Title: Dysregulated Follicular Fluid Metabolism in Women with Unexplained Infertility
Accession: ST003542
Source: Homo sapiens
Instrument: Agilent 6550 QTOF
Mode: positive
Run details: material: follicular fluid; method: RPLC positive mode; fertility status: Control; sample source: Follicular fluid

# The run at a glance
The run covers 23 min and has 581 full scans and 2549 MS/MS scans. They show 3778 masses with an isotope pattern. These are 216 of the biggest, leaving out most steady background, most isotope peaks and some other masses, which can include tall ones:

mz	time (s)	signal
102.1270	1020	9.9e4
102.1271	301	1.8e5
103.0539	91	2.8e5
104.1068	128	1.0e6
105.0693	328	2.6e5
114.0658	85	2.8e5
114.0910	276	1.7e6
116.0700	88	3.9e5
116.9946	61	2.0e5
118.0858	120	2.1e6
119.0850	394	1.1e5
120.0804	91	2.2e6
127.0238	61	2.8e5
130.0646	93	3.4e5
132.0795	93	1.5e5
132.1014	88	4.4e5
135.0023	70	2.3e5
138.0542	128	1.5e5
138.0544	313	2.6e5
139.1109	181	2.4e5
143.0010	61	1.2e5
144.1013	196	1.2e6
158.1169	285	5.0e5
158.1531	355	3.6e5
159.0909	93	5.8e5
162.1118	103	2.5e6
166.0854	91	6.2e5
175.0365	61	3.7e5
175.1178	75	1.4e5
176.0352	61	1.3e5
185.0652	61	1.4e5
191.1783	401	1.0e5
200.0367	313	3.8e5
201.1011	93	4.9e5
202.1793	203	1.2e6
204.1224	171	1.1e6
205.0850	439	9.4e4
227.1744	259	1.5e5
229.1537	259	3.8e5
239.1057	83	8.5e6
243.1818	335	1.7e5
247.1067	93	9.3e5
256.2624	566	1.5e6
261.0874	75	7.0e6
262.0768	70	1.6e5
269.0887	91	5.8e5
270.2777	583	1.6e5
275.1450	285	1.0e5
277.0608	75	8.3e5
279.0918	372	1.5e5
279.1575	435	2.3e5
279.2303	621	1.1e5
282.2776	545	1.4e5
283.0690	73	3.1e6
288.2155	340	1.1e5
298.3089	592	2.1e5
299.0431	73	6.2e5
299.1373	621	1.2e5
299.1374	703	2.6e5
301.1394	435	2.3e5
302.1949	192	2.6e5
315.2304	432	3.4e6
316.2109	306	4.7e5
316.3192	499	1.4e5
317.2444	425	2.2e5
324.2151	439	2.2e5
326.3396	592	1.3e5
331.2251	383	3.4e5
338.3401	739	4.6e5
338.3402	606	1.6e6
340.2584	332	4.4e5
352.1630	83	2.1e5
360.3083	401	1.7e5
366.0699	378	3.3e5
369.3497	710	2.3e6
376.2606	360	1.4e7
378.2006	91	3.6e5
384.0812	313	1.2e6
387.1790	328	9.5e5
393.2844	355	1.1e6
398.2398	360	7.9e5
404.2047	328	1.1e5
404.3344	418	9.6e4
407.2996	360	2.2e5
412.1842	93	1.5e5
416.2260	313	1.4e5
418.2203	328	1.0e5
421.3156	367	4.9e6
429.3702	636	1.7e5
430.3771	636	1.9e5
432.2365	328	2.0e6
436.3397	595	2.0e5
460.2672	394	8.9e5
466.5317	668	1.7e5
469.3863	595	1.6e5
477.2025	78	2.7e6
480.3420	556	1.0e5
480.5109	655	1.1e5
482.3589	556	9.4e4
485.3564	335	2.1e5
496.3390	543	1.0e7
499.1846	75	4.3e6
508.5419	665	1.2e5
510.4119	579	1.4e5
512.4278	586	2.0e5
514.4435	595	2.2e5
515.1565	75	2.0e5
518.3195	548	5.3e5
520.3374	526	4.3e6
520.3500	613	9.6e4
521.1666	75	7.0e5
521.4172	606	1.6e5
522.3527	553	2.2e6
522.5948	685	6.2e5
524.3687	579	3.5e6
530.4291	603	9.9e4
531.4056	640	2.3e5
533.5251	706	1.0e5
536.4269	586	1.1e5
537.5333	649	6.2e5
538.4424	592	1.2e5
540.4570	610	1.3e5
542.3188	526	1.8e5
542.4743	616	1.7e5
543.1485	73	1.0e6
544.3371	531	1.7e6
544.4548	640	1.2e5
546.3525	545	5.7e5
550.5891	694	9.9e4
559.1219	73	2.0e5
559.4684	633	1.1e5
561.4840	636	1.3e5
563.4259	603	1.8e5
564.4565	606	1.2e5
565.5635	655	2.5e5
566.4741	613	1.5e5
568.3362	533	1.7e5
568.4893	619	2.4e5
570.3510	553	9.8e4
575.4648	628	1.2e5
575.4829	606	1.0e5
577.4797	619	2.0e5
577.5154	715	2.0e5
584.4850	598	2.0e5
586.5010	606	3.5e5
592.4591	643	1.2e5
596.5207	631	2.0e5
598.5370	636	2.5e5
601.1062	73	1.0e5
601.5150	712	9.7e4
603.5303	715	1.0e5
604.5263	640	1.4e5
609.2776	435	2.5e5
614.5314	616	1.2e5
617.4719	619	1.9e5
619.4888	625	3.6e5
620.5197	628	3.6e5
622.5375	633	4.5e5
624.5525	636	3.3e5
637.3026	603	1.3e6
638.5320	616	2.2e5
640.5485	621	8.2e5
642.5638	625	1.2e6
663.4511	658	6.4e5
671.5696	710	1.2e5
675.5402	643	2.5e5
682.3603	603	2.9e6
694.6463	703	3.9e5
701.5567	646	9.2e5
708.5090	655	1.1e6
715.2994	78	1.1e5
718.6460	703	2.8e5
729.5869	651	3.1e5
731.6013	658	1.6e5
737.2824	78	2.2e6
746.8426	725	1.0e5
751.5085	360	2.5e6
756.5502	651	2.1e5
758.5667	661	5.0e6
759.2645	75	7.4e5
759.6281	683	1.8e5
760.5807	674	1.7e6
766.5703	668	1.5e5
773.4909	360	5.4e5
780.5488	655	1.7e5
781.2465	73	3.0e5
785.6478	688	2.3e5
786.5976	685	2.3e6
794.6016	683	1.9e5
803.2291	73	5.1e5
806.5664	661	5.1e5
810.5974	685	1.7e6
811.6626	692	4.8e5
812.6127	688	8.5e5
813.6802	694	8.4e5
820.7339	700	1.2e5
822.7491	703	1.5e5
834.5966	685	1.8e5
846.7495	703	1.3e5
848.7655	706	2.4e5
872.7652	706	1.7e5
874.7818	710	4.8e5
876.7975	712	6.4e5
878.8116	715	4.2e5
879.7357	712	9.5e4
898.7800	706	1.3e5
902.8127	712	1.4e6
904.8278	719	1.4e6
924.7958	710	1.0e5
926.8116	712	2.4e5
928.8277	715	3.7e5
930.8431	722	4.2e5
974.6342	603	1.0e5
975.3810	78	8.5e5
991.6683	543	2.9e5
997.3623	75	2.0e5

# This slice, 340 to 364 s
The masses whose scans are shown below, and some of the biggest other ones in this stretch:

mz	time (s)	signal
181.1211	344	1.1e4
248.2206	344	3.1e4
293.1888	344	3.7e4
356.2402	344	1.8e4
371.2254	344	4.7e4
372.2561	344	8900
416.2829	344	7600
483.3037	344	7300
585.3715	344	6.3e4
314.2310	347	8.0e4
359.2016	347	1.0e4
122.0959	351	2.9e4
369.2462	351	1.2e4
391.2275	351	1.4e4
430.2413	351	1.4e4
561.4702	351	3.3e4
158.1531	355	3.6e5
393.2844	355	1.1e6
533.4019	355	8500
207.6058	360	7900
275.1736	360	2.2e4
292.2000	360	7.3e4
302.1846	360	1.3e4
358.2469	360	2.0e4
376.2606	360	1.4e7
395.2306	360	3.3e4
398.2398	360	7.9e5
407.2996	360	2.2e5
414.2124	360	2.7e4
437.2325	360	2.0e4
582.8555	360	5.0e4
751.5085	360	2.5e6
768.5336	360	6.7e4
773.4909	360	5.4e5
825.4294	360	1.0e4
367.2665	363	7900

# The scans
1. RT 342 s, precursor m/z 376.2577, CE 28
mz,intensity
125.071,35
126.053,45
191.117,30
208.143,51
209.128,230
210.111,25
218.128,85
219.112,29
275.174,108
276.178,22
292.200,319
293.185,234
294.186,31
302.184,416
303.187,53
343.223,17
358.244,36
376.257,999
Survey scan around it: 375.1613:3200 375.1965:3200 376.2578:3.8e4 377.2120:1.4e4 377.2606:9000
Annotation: Tentatively CC(C)(C)C(=O)Nc1cc(NC(=O)C(C)(C)C)cc(NC(=O)C(C)(C)C)c1 (C21H33N3O3, [M+H]+).
Fragment ions:
  125.071: C6H9N2O+
  126.053: C6H8NO2+
  191.117: C11H15N2O+ (loss of C10H19NO2)
  208.143: C11H18N3O+ (loss of C10H16O2)
  210.111: C11H16NO3+ (loss of C10H18N2)
  218.128: C12H16N3O+ (loss of C9H18O2)
  219.112: C12H15N2O2+ (loss of C9H19NO)
  275.174: C16H23N2O2+ (loss of C5H11NO)
  292.200: C16H26N3O2+ (loss of C5H8O)
  302.184: C17H24N3O2+ (loss of C4H10O)
  376.257: C21H34N3O3+ precursor
Ranked candidates for C21H33N3O3 [M+H]+:
  CC(C)(C)C(=O)Nc1cc(NC(=O)C(C)(C)C)cc(NC(=O)C(C)(C)C)c1: 0.52
  something else: 0.48

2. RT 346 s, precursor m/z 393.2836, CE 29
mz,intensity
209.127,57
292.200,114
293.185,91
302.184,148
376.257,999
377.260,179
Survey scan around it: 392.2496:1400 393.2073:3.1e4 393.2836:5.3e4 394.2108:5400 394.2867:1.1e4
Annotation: Likely formula C21H33N3O3 ([M+NH4]+, ion C21H37N4O3+).
Fragment ions:
  209.127: C11H17N2O2+ (loss of C10H20N2O)
  292.200: C16H26N3O2+ (loss of C5H11NO)
  376.257: C21H34N3O3+ (loss of NH3)
Ranked candidates for C21H33N3O3 [M+NH4]+:
  CC(C)(C)C(=O)Nc1cc(NC(=O)C(C)(C)C)cc(NC(=O)C(C)(C)C)c1: 0.55
  N-[3,5-bis(2-methylbutanoylamino)phenyl]-2-methylbutanamide, CCC(C)C(=O)Nc1cc(NC(=O)C(C)CC)cc(NC(=O)C(C)CC)c1: 0.05
  something else: 0.40

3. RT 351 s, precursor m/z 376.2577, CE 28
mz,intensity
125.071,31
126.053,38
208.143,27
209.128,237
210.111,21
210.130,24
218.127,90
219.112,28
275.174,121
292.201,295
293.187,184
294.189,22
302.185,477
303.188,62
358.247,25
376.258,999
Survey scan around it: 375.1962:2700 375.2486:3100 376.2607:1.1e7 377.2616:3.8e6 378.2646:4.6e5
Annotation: Tentatively CC(C)(C)C(=O)Nc1cc(NC(=O)C(C)(C)C)cc(NC(=O)C(C)(C)C)c1 (C21H33N3O3, [M+H]+).
Fragment ions:
  125.071: C6H9N2O+
  126.053: C6H8NO2+
  208.143: C11H18N3O+ (loss of C10H16O2)
  210.111: C11H16NO3+ (loss of C10H18N2)
  218.127: C12H16N3O+ (loss of C9H18O2)
  219.112: C12H15N2O2+ (loss of C9H19NO)
  275.174: C16H23N2O2+ (loss of C5H11NO)
  292.201: C18H28O3+•
  302.185: C19H26O3+•
  358.247: C21H32N3O2+ (loss of H2O)
  376.258: C21H34N3O3+ precursor
Ranked candidates for C21H33N3O3 [M+H]+:
  CC(C)(C)C(=O)Nc1cc(NC(=O)C(C)(C)C)cc(NC(=O)C(C)(C)C)c1: 0.52
  something else: 0.48

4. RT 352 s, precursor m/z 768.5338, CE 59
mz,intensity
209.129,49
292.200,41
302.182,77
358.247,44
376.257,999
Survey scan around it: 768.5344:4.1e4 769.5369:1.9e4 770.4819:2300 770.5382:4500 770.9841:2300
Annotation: Comes out with scan 2, and together they fit one molecule, C21H33N3O3, as [M+NH4]+ there and [2M+NH4]+ here. Tentatively CC(C)(C)C(=O)Nc1cc(NC(=O)C(C)(C)C)cc(NC(=O)C(C)(C)C)c1 (C21H33N3O3, [2M+NH4]+). This ion alone may not settle the call.
Fragment ions:
  292.200: C16H26N3O2+
  358.247: C21H32N3O2+
  376.257: C21H34N3O3+

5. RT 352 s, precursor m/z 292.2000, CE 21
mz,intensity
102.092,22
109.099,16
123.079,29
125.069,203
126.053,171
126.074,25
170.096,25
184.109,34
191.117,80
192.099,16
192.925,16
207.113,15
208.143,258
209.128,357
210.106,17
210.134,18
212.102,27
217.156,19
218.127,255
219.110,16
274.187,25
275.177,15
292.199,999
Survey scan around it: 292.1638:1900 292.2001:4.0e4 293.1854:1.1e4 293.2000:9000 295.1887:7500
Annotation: Comes out with scan 1, which has this ion among its fragments, so it may be a piece broken off in the ion source. Without that clue: Composition C16H26N3O2+; not identified further. Likely class: Organonitrogen compounds. Possibly formed in the source.
Fragment ions:
  123.079: C8H11O+ (loss of C8H15N3O)
  125.069: C6H9N2O+ (loss of C10H17NO)
  126.053: C6H8NO2+ (loss of C10H18N2)
  191.117: C11H15N2O+ (loss of C5H11NO)
  208.143: C11H18N3O+ (loss of C5H8O)
  209.128: C11H17N2O2+ (loss of C5H9N)
  217.156: C15H21O+ (loss of CH5N3O)
  218.127: C12H16N3O+ (loss of C4H10O)
  292.199: C16H26N3O2+ precursor

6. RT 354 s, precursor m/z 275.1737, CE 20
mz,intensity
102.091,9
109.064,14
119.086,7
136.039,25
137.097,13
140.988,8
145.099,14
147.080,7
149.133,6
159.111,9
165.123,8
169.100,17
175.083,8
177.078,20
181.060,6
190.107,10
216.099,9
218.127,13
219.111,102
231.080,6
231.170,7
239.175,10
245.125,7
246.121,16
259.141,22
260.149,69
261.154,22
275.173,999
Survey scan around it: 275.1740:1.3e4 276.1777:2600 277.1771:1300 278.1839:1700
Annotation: Elutes with scan 1, which has this ion among its fragments, so it may be a piece broken off in the ion source. Without that clue: Composition C16H23N2O2+; not identified further. This ion alone may not settle the call.
Fragment ions:
  102.091: C5H12NO+ (loss of C11H11NO)
  109.064: C7H9O+ (loss of C9H14N2O)
  145.099: C11H13+ (loss of C5H10N2O2)
  147.080: C10H11O+ (loss of C6H12N2O)
  159.111: C7H15N2O2+ (loss of C9H8)
  169.100: C13H13+ (loss of C3H10N2O2)
  219.111: C12H15N2O2+ (loss of C4H8)
  259.141: C15H19N2O2+ (loss of CH4)
  260.149: C15H20N2O2+•
  275.173: C16H23N2O2+ precursor

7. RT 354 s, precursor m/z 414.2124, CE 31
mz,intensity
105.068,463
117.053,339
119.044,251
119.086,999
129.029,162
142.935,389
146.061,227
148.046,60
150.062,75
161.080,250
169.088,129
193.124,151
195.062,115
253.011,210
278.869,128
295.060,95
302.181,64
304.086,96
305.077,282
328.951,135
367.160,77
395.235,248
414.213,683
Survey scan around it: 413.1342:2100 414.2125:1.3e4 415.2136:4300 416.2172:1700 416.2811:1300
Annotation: Comes out with scan 2, and together they fit one molecule, C21H33N3O3, as [M+NH4]+ there and [M+K]+ here. Tentatively CC(C)(C)C(=O)Nc1cc(NC(=O)C(C)(C)C)cc(NC(=O)C(C)(C)C)c1 (C21H33N3O3, [M+K]+). Likely class: Benzene and substituted derivatives. This ion alone may not settle the call.
Fragment ions:
  105.068: C8H9+
  117.053: C5H9O3+
  119.044: C3H7N2O3+
  119.086: C9H11+
  169.088: C12H11N+•
  195.062: C8H9N3O3+•
  414.213: C21H33KN3O3+ precursor

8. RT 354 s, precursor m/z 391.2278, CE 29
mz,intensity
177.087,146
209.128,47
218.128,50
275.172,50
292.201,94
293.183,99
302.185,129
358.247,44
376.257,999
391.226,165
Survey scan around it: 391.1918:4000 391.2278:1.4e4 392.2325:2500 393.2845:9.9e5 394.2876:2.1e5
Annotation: Tentative composition C15H31N6O6+. The call may need more than this one scan. Some main peaks are unassigned, so the spectrum may be mixed.

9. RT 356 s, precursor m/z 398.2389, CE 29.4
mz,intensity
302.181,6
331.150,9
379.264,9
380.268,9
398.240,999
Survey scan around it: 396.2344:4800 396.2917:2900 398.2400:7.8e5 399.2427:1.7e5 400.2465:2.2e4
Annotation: Elutes with scan 7, and the two masses fit one molecule, C21H33N3O3, as [M+K]+ there and [M+Na]+ here. The ion is then C21H33N3NaO3+.

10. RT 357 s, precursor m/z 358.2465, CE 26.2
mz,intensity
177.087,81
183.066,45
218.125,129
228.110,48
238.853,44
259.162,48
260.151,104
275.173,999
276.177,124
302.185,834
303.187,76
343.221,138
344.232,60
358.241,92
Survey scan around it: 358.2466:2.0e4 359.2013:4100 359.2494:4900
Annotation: Likely formula C21H31N3O2 ([M+H]+, ion C21H32N3O2+).
Fragment ions:
  275.173: C16H23N2O2+ (loss of C5H9N)
  302.185: C17H24N3O2+ (loss of C4H8)

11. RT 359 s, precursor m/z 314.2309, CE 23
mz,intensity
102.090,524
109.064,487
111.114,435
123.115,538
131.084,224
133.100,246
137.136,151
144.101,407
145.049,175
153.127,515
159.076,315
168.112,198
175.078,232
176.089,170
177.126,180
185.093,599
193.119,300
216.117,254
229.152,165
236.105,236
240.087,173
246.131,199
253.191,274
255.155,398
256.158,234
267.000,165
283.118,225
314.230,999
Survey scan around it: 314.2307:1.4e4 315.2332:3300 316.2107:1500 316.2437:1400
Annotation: Composition C17H32NO4+; not identified further. This scan alone may not settle the call. Some main peaks are unassigned, so the spectrum may be mixed.

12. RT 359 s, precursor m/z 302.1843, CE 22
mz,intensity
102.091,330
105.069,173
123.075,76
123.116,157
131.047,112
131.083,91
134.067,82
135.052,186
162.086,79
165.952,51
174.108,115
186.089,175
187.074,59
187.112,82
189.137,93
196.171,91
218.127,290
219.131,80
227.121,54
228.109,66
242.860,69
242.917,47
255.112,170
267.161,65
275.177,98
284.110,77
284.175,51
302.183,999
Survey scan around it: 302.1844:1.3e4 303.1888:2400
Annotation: This mass peaks at the same time as that of scan 1, which has this ion among its fragments, so it may be a piece broken off in the ion source. Going by this scan only: Composition C17H24N3O2+; not identified further. Possibly formed in the source.

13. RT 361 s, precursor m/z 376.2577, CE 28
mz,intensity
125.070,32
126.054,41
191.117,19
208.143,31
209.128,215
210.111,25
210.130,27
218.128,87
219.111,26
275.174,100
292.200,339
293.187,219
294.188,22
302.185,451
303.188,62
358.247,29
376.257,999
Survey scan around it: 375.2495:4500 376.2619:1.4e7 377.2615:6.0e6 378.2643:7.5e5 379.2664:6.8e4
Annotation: Tentatively CC(C)(C)C(=O)Nc1cc(NC(=O)C(C)(C)C)cc(NC(=O)C(C)(C)C)c1 (C21H33N3O3, [M+H]+).
Fragment ions:
  125.070: C6H9N2O+
  126.054: C6H8NO2+
  191.117: C11H15N2O+ (loss of C10H19NO2)
  208.143: C11H18N3O+ (loss of C10H16O2)
  210.111: C11H16NO3+ (loss of C10H18N2)
  218.128: C12H16N3O+ (loss of C9H18O2)
  219.111: C12H15N2O2+ (loss of C9H19NO)
  275.174: C16H23N2O2+ (loss of C5H11NO)
  292.200: C16H26N3O2+ (loss of C5H8O)
  302.185: C17H24N3O2+ (loss of C4H10O)
  358.247: C21H32N3O2+ (loss of H2O)
  376.257: C21H34N3O3+ precursor
Ranked candidates for C21H33N3O3 [M+H]+:
  CC(C)(C)C(=O)Nc1cc(NC(=O)C(C)(C)C)cc(NC(=O)C(C)(C)C)c1: 0.52
  something else: 0.48

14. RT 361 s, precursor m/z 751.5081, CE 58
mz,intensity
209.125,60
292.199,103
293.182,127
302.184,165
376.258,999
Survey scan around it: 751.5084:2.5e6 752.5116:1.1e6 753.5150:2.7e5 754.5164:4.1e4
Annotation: Elutes with scan 4, and the two masses fit one molecule, C21H33N3O3, as [2M+NH4]+ there and [2M+H]+ here. The ion is then C42H67N6O6+.
Fragment ions:
  292.199: C16H26N3O2+
  293.182: C14H23N5O2+•
  302.184: C17H24N3O2+
  376.258: C23H36O4+•

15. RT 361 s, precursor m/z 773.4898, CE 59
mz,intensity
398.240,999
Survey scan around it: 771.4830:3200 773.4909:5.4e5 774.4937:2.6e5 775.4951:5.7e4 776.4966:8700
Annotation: Appears at about the same time as scan 4, and together they fit one molecule, C21H33N3O3, as [2M+NH4]+ there and [2M+Na]+ here. So this ion is probably C42H66N6NaO6+.

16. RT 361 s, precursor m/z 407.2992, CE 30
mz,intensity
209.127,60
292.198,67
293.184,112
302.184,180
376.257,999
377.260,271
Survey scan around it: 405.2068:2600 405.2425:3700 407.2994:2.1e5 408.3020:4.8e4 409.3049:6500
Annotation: Mass differences fit CH5N to 376.257. Formula candidates: C22H39N4O3+, score 0.44. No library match.

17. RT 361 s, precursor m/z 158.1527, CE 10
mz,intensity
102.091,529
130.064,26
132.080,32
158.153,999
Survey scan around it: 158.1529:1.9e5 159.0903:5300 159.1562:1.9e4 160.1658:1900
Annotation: Tentative composition C9H20NO+.
Fragment ions:
  102.091: C5H12NO+ (loss of C4H8)
  158.153: C9H20NO+ precursor

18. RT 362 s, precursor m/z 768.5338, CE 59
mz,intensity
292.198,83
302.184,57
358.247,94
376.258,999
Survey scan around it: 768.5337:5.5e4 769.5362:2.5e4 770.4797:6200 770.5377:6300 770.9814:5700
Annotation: This mass peaks at the same time as that of scan 2, and together they fit one molecule, C21H33N3O3, as [M+NH4]+ there and [2M+NH4]+ here. Tentatively CC(C)(C)C(=O)Nc1cc(NC(=O)C(C)(C)C)cc(NC(=O)C(C)(C)C)c1 (C21H33N3O3, [2M+NH4]+). Likely class: Benzene and substituted derivatives. This ion alone may not settle the call.
Fragment ions:
  302.184: C17H24N3O2+
  376.258: C23H36O4+•

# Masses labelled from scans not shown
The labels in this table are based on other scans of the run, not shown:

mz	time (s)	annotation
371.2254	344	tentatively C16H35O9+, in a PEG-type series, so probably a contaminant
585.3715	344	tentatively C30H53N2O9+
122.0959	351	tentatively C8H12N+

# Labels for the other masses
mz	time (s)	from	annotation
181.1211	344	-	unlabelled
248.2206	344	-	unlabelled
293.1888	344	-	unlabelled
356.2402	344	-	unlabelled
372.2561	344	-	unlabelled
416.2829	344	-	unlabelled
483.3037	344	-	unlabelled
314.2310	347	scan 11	probably C17H32NO4+ (the spectrum may be mixed)
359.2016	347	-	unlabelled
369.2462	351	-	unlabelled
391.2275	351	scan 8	tentatively C15H31N6O6+ (the spectrum may be mixed)
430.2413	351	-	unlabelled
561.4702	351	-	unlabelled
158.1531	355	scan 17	tentatively C9H20NO+
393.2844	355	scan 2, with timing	probably [M+NH4]+ of the molecule that gives 414.2124 (C21H33N3O3), usually a lab contaminant
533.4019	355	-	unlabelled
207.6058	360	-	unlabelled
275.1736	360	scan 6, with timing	C16H23N2O2+, probably an in-source fragment of the molecule that gives 358.2469 (C21H31N3O2)
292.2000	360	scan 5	C16H26N3O2+
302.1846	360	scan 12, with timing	C17H24N3O2+, probably an in-source fragment of the molecule that gives 358.2469 (C21H31N3O2)
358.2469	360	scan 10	probably C21H31N3O2 [M+H]+
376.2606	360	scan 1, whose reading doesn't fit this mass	unlabelled
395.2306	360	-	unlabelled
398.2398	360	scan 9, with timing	probably [M+Na]+ of the molecule that gives 414.2124 (C21H33N3O3), usually a lab contaminant
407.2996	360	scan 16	unlabelled
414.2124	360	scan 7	tentatively CC(C)(C)C(=O)Nc1cc(NC(=O)C(C)(C)C)cc(NC(=O)C(C)(C)C)c1, C21H33N3O3 [M+K]+, usually a lab contaminant
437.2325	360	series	likely an ethoxylated polymer, one of a series 44.026 Da apart in neutral mass
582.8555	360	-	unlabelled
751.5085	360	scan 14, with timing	probably [2M+H]+ of the molecule that gives 414.2124 (C21H33N3O3), usually a lab contaminant
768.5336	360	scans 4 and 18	tentatively CC(C)(C)C(=O)Nc1cc(NC(=O)C(C)(C)C)cc(NC(=O)C(C)(C)C)c1, C21H33N3O3 [2M+NH4]+, usually a lab contaminant
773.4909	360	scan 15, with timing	probably [2M+Na]+ of the molecule that gives 768.5336 (C21H33N3O3), usually a lab contaminant
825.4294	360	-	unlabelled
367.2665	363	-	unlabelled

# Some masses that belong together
- At 360 s, 4 masses probably come from one molecule, tentatively CC(C)(C)C(=O)Nc1cc(NC(=O)C(C)(C)C)cc(NC(=O)C(C)(C)C)c1 (C21H33N3O3), usually a lab contaminant: 414.2124 [M+K]+, 398.2398 [M+Na]+, 393.2844 [M+NH4]+ and 751.5085 [2M+H]+.
- At 360 s, 2 masses probably come from one molecule, tentatively CC(C)(C)C(=O)Nc1cc(NC(=O)C(C)(C)C)cc(NC(=O)C(C)(C)C)c1 (C21H33N3O3), usually a lab contaminant: 768.5336 [2M+NH4]+ and 773.4909 [2M+Na]+.
- At 360 s, 3 masses probably come from one molecule, C21H31N3O2: 358.2469 [M+H]+, 275.1736 fragment and 302.1846 fragment.